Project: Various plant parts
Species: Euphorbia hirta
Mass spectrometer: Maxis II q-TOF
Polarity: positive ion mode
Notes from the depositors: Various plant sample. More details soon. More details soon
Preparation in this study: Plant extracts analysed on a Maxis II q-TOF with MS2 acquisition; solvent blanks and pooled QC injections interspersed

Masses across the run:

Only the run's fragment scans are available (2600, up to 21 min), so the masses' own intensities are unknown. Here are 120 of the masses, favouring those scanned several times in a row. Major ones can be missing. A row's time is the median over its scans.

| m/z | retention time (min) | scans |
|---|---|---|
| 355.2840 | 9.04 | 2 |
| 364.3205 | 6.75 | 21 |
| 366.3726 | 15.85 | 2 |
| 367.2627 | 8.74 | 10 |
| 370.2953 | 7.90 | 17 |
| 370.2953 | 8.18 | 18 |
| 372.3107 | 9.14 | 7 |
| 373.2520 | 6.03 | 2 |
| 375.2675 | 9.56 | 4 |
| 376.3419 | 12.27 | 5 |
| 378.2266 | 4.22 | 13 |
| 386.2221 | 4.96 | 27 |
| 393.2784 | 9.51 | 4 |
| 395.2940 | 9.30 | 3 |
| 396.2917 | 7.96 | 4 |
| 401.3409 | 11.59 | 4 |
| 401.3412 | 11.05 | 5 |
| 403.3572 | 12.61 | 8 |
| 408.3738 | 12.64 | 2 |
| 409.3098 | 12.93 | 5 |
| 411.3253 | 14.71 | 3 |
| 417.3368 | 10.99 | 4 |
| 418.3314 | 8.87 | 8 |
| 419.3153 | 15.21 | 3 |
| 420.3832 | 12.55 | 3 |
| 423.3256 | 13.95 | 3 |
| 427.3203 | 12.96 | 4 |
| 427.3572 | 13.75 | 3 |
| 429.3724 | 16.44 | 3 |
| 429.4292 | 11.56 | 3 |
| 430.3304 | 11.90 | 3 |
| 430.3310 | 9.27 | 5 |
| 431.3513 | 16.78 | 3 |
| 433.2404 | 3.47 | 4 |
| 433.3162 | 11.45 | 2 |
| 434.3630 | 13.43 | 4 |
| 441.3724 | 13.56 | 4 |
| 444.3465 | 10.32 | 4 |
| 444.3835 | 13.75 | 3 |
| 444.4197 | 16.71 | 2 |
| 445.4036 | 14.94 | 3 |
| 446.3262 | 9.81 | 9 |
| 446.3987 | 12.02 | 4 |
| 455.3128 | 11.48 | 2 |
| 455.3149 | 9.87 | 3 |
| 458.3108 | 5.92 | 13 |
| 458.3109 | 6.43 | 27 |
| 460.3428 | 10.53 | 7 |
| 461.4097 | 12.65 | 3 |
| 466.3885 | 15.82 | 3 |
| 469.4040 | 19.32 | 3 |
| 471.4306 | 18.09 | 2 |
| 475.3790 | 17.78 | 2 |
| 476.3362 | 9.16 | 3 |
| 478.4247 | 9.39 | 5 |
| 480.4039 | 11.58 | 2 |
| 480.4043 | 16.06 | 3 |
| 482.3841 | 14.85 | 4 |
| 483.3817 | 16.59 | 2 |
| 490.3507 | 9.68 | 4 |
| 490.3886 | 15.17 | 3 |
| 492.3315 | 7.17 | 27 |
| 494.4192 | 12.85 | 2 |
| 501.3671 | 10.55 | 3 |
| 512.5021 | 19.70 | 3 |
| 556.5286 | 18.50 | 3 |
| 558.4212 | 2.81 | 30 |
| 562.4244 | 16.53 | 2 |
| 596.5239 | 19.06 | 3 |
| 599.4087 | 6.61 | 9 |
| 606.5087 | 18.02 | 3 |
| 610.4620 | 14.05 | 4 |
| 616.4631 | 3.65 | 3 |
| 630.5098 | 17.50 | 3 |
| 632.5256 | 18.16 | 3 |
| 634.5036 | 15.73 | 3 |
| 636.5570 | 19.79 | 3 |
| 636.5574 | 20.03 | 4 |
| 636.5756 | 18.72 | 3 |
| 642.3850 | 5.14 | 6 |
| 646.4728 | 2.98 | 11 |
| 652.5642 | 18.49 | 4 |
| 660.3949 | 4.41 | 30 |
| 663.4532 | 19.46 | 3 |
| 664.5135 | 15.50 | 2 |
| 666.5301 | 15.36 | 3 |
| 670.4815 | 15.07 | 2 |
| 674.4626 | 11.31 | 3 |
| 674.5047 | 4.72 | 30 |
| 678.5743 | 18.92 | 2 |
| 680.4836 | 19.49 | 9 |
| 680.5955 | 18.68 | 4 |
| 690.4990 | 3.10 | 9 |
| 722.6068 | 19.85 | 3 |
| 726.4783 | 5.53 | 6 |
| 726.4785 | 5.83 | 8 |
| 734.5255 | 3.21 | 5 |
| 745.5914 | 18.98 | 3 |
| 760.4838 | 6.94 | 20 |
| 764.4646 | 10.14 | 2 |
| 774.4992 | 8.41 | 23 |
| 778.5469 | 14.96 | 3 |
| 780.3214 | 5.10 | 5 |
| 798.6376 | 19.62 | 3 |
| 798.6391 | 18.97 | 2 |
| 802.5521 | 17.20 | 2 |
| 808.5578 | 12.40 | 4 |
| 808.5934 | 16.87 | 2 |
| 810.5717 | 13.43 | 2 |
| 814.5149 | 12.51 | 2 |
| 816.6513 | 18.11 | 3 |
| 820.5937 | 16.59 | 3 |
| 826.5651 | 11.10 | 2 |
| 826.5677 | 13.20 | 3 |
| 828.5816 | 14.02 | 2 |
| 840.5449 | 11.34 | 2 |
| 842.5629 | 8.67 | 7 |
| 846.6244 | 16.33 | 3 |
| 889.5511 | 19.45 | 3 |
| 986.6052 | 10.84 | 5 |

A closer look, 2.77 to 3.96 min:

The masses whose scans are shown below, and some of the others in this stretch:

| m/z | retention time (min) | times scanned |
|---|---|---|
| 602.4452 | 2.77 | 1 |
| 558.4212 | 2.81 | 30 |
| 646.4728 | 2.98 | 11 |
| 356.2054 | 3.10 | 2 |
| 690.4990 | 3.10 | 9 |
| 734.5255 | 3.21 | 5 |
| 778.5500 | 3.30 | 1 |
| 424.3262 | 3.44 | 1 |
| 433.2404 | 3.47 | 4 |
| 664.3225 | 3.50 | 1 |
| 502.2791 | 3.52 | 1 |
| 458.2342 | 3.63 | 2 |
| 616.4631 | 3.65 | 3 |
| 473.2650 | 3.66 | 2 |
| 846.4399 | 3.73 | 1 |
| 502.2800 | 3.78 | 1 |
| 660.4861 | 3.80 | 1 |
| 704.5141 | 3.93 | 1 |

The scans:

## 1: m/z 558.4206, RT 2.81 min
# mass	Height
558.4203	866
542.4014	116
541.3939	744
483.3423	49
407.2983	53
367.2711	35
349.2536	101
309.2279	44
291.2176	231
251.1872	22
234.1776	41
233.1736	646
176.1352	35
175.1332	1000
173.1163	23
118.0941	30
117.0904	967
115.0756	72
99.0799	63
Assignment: The ion is C27H60NO10+.
Annotated peaks:
  m/z 558.4203 C27H60NO10+ (precursor)
  m/z 541.3939 C27H57O10+ loss of NH3
  m/z 291.2176 C18H29NO2+•
  m/z 233.1736 C12H25O4+
  m/z 175.1332 C9H19O3+
  m/z 117.0904 C6H13O2+
  m/z 115.0756 C6H11O2+
  m/z 99.0799 C6H11O+

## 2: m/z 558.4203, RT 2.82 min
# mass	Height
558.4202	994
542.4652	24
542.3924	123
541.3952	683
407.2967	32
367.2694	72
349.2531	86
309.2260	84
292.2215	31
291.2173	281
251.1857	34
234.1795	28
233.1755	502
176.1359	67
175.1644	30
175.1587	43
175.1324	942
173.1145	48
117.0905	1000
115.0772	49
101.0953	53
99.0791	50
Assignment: The ion is C27H60NO10+.
Annotated peaks:
  m/z 558.4202 C27H60NO10+ (precursor)
  m/z 541.3952 C27H57O10+ loss of NH3
  m/z 367.2694 C18H39O7+
  m/z 309.2260 C15H33O6+
  m/z 291.2173 C18H29NO2+•
  m/z 175.1324 C9H19O3+
  m/z 117.0905 C6H13O2+
  m/z 101.0953 C6H13O+

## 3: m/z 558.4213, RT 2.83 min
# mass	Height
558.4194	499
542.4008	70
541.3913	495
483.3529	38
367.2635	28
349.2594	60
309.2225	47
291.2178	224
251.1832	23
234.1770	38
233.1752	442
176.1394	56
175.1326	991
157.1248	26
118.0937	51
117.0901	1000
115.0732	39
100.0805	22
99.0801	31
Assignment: The ion is C27H60NO10+.
Annotated peaks:
  m/z 558.4194 C27H60NO10+ (precursor)
  m/z 541.3913 C27H57O10+ loss of NH3
  m/z 291.2178 C18H29NO2+•
  m/z 233.1752 C12H25O4+
  m/z 175.1326 C9H19O3+
  m/z 117.0901 C6H13O2+

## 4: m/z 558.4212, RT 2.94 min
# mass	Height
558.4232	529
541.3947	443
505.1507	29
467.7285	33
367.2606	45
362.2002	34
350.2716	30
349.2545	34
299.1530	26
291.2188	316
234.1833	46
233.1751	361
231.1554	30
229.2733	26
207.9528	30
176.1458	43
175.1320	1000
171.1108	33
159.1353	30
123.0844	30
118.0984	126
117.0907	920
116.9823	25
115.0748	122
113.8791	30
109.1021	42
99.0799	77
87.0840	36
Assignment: The ion is C27H60NO10+.
Annotated peaks:
  m/z 558.4232 C27H60NO10+ (precursor)
  m/z 541.3947 C27H57O10+ loss of NH3
  m/z 291.2188 C18H29NO2+•
  m/z 233.1751 C12H25O4+
  m/z 175.1320 C9H19O3+
  m/z 117.0907 C6H13O2+
  m/z 115.0748 C6H11O2+
  m/z 99.0799 C6H11O+

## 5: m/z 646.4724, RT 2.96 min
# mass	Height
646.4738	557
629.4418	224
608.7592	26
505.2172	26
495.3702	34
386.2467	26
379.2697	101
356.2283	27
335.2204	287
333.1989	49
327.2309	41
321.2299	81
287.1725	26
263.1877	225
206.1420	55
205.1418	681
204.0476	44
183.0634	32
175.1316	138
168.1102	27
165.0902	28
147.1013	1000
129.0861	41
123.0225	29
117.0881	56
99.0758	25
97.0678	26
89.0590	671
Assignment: The ion is C31H68NO12+.
Annotated peaks:
  m/z 646.4738 C31H68NO12+ (precursor)
  m/z 335.2204 C20H31O4+
  m/z 327.2309 C22H31O2+
  m/z 263.1877 C16H25NO2+•
  m/z 175.1316 C9H19O3+
  m/z 147.1013 C7H15O3+
  m/z 89.0590 C4H9O2+

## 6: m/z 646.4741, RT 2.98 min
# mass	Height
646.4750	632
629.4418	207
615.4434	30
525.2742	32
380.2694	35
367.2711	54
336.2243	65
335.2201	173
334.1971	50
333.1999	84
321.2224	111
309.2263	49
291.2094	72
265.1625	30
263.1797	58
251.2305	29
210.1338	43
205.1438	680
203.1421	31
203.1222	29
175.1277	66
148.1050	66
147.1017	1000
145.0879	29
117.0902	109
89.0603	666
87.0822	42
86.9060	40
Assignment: Likely formula C31H64O12 ([M+NH4]+, ion C31H68NO12+).
Annotated peaks:
  m/z 646.4750 C31H68NO12+ (precursor)
  m/z 335.2201 C20H31O4+
  m/z 309.2263 C15H33O6+
  m/z 291.2094 C22H27+
  m/z 263.1797 C20H23+
  m/z 210.1338 C8H20NO5+
  m/z 205.1438 C10H21O4+
  m/z 147.1017 C7H15O3+
  m/z 117.0902 C6H13O2+
  m/z 89.0603 C4H9O2+
Structure candidates for C31H64O12 [M+NH4]+, most likely first:
  CC(CO)OCC(C)OCC(C)OCC(C)OCC(C)OCC(C)OCC(C)OCC(C)OCC(C)OCCOCCO (in silico) (0.15)
  COCC(O)COC(C)COC(C)COC(C)COC(C)COC(C)COC(C)COC(C)COC(C)COC(C)CO (0.11)
  none of these (0.74)

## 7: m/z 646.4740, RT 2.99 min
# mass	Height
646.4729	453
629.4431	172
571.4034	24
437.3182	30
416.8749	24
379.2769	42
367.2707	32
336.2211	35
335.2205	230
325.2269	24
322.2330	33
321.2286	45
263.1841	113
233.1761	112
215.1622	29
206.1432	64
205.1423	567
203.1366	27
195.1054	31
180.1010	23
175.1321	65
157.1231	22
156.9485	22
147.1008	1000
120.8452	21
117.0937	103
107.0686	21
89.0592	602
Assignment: Likely formula C31H64O12 ([M+NH4]+, ion C31H68NO12+).
Annotated peaks:
  m/z 646.4729 C31H68NO12+ (precursor)
  m/z 629.4431 C31H65O12+ loss of NH3
  m/z 335.2205 C20H31O4+
  m/z 263.1841 C13H27O5+
  m/z 233.1761 C15H23NO+•
  m/z 205.1423 C10H21O4+
  m/z 175.1321 C9H19O3+
  m/z 147.1008 C7H15O3+
  m/z 89.0592 C4H9O2+
Structure candidates for C31H64O12 [M+NH4]+, most likely first:
  CC(CO)OCC(C)OCC(C)OCC(C)OCC(C)OCC(C)OCC(C)OCC(C)OCC(C)OCCOCCO (in silico) (0.15)
  COCC(O)COC(C)COC(C)COC(C)COC(C)COC(C)COC(C)COC(C)COC(C)COC(C)CO (0.11)
  none of these (0.74)

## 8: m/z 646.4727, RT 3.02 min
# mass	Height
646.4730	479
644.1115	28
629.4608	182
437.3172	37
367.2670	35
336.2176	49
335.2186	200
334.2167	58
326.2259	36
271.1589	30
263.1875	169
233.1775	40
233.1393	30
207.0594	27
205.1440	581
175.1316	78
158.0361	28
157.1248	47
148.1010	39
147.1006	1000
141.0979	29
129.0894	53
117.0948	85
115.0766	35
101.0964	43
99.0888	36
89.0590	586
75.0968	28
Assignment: Likely formula C31H64O12 ([M+NH4]+, ion C31H68NO12+).
Annotated peaks:
  m/z 646.4730 C31H68NO12+ (precursor)
  m/z 336.2176 C19H30NO4+
  m/z 334.2167 C23H28NO+
  m/z 263.1875 C16H25NO2+•
  m/z 175.1316 C9H19O3+
  m/z 147.1006 C7H15O3+
  m/z 101.0964 C6H13O+
  m/z 89.0590 C4H9O2+
Structure candidates for C31H64O12 [M+NH4]+, most likely first:
  CC(CO)OCC(C)OCC(C)OCC(C)OCC(C)OCC(C)OCC(C)OCC(C)OCC(C)OCCOCCO (in silico) (0.15)
  COCC(O)COC(C)COC(C)COC(C)COC(C)COC(C)COC(C)COC(C)COC(C)COC(C)CO (0.11)
  none of these (0.74)

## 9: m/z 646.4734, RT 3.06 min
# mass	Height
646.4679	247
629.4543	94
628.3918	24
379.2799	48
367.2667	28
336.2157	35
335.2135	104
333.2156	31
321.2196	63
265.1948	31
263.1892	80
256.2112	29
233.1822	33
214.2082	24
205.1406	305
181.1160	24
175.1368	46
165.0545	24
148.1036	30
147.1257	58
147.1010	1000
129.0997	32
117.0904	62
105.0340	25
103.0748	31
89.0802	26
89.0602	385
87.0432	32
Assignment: Likely formula C31H64O12 ([M+NH4]+, ion C31H68NO12+).
Annotated peaks:
  m/z 646.4679 C31H68NO12+ (precursor)
  m/z 321.2196 C23H29O+
  m/z 147.1010 C7H15O3+
  m/z 117.0904 C6H13O2+
  m/z 89.0602 C4H9O2+
Structure candidates for C31H64O12 [M+NH4]+, most likely first:
  CC(CO)OCC(C)OCC(C)OCC(C)OCC(C)OCC(C)OCC(C)OCC(C)OCC(C)OCCOCCO (in silico) (0.15)
  COCC(O)COC(C)COC(C)COC(C)COC(C)COC(C)COC(C)COC(C)COC(C)COC(C)CO (0.11)
  none of these (0.74)

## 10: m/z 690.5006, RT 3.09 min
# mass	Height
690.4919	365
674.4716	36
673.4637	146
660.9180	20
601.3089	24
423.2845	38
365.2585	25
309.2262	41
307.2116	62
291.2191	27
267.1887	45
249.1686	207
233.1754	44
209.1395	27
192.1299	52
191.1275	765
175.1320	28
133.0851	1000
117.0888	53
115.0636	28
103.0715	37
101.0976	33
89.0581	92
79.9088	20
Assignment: Likely formula C33H68O13 ([M+NH4]+, ion C33H72NO13+). Class: Organooxygen compounds.
Annotated peaks:
  m/z 690.4919 C33H72NO13+ (precursor)
  m/z 309.2262 C15H33O6+
  m/z 307.2116 C15H31O6+
  m/z 249.1686 C12H25O5+
  m/z 191.1275 C9H19O4+
Structure candidates for C33H68O13 [M+NH4]+, most likely first:
  CC(CO)OCC(C)OCC(C)OCC(C)OCC(C)OCC(C)OCC(C)OCC(C)OCC(C)OCCOCCOCCO (in silico) (0.10)
  none of these (0.90)

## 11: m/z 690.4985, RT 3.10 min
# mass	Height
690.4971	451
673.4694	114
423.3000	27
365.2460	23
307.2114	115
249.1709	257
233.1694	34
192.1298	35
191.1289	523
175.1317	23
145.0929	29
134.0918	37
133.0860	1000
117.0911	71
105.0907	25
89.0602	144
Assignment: The ion is C33H72NO13+. Class: Organooxygen compounds.
Annotated peaks:
  m/z 690.4971 C33H72NO13+ (precursor)
  m/z 673.4694 C33H69O13+ loss of NH3
  m/z 307.2114 C15H31O6+
  m/z 249.1709 C15H23NO2+•
  m/z 117.0911 C6H13O2+
  m/z 89.0602 C4H9O2+

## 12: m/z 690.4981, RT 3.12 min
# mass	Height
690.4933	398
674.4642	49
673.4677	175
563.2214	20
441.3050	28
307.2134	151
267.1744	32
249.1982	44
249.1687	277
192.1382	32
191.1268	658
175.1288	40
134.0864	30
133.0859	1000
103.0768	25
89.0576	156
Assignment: Likely formula C33H68O13 ([M+NH4]+, ion C33H72NO13+). Class: Organooxygen compounds.
Annotated peaks:
  m/z 690.4933 C33H72NO13+ (precursor)
  m/z 674.4642 C32H68NO13+ loss of CH4
  m/z 307.2134 C18H29NO3+•
  m/z 249.1687 C12H25O5+
  m/z 191.1268 C9H19O4+
Structure candidates for C33H68O13 [M+NH4]+, most likely first:
  CC(CO)OCC(C)OCC(C)OCC(C)OCC(C)OCC(C)OCC(C)OCC(C)OCC(C)OCCOCCOCCO (in silico) (0.10)
  none of these (0.90)

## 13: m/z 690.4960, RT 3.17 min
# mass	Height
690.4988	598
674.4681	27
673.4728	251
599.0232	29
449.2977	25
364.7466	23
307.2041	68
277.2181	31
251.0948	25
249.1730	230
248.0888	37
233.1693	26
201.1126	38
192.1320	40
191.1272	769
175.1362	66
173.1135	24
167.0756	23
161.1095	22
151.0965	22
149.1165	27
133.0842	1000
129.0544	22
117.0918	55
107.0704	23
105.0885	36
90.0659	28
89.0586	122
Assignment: The ion is C33H72NO13+. A better scan would help confirm this.

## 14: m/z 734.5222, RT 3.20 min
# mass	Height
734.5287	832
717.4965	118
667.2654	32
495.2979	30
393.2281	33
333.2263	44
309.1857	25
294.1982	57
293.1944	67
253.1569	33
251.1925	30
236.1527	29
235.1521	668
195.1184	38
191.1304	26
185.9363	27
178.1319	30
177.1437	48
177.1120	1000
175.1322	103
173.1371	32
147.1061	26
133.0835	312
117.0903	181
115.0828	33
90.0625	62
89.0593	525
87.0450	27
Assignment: Neutral losses: NH3 to 717.4965. By mass alone: 89.0593 C4H9O2+.

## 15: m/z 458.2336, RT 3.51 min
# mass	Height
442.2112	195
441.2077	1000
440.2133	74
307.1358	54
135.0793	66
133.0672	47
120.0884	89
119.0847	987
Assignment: Neutral losses: NH3 to 441.2077. By mass alone: 119.0847 C9H11+.

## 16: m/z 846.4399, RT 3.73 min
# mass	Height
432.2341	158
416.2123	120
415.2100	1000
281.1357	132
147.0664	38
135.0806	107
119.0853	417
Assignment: By mass alone: 135.0806 C9H11O+, 119.0853 C9H11+.

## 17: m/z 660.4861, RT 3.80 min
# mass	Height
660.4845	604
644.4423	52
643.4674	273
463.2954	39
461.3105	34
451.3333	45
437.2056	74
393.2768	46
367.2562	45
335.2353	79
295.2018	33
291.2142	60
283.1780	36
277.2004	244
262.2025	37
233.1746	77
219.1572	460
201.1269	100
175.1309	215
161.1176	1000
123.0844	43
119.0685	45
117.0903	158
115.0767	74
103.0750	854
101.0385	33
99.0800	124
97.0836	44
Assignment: By mass alone: 103.0750 C5H11O2+, 99.0800 C6H11O+.

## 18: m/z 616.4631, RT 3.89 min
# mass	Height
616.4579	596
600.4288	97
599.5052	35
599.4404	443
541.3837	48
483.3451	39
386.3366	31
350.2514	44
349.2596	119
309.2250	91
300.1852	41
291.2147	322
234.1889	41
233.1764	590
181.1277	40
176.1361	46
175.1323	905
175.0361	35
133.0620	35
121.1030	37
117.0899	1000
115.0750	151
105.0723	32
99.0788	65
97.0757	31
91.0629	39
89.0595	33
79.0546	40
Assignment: The ion is C30H66NO11+. Class: Organooxygen compounds.
Annotated peaks:
  m/z 616.4579 C30H66NO11+ (precursor)
  m/z 600.4288 C29H62NO11+ loss of CH4
  m/z 291.2147 C15H31O5+
  m/z 233.1764 C15H23NO+•
  m/z 175.1323 C9H19O3+
  m/z 117.0899 C6H13O2+
  m/z 115.0750 C6H11O2+

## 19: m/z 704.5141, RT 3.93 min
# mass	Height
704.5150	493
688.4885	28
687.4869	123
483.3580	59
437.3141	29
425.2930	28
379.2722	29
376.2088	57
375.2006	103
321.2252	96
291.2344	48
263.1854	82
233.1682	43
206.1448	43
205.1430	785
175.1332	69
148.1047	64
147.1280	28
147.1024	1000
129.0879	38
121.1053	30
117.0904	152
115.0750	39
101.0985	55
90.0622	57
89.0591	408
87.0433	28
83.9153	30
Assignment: Neutral losses: NH3 to 687.4869. By mass alone: 89.0591 C4H9O2+.

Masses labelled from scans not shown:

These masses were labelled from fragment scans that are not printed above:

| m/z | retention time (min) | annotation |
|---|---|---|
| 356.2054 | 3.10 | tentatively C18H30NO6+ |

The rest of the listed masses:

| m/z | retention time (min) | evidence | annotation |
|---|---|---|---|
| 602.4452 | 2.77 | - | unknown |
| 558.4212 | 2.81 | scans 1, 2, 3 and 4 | C27H60NO10+ |
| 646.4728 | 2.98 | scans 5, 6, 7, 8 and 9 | probably C31H64O12 [M+NH4]+ |
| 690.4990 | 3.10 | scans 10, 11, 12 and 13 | probably C33H68O13 [M+NH4]+ |
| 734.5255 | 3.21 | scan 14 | unknown |
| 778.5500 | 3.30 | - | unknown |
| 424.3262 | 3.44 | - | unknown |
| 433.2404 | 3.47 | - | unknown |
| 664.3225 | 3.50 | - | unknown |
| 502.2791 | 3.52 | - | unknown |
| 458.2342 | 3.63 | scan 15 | unknown |
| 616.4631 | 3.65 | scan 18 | C30H66NO11+ |
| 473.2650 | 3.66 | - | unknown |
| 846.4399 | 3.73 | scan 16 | unknown |
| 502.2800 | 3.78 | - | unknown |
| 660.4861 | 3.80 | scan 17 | unknown |
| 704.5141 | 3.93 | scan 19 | unknown |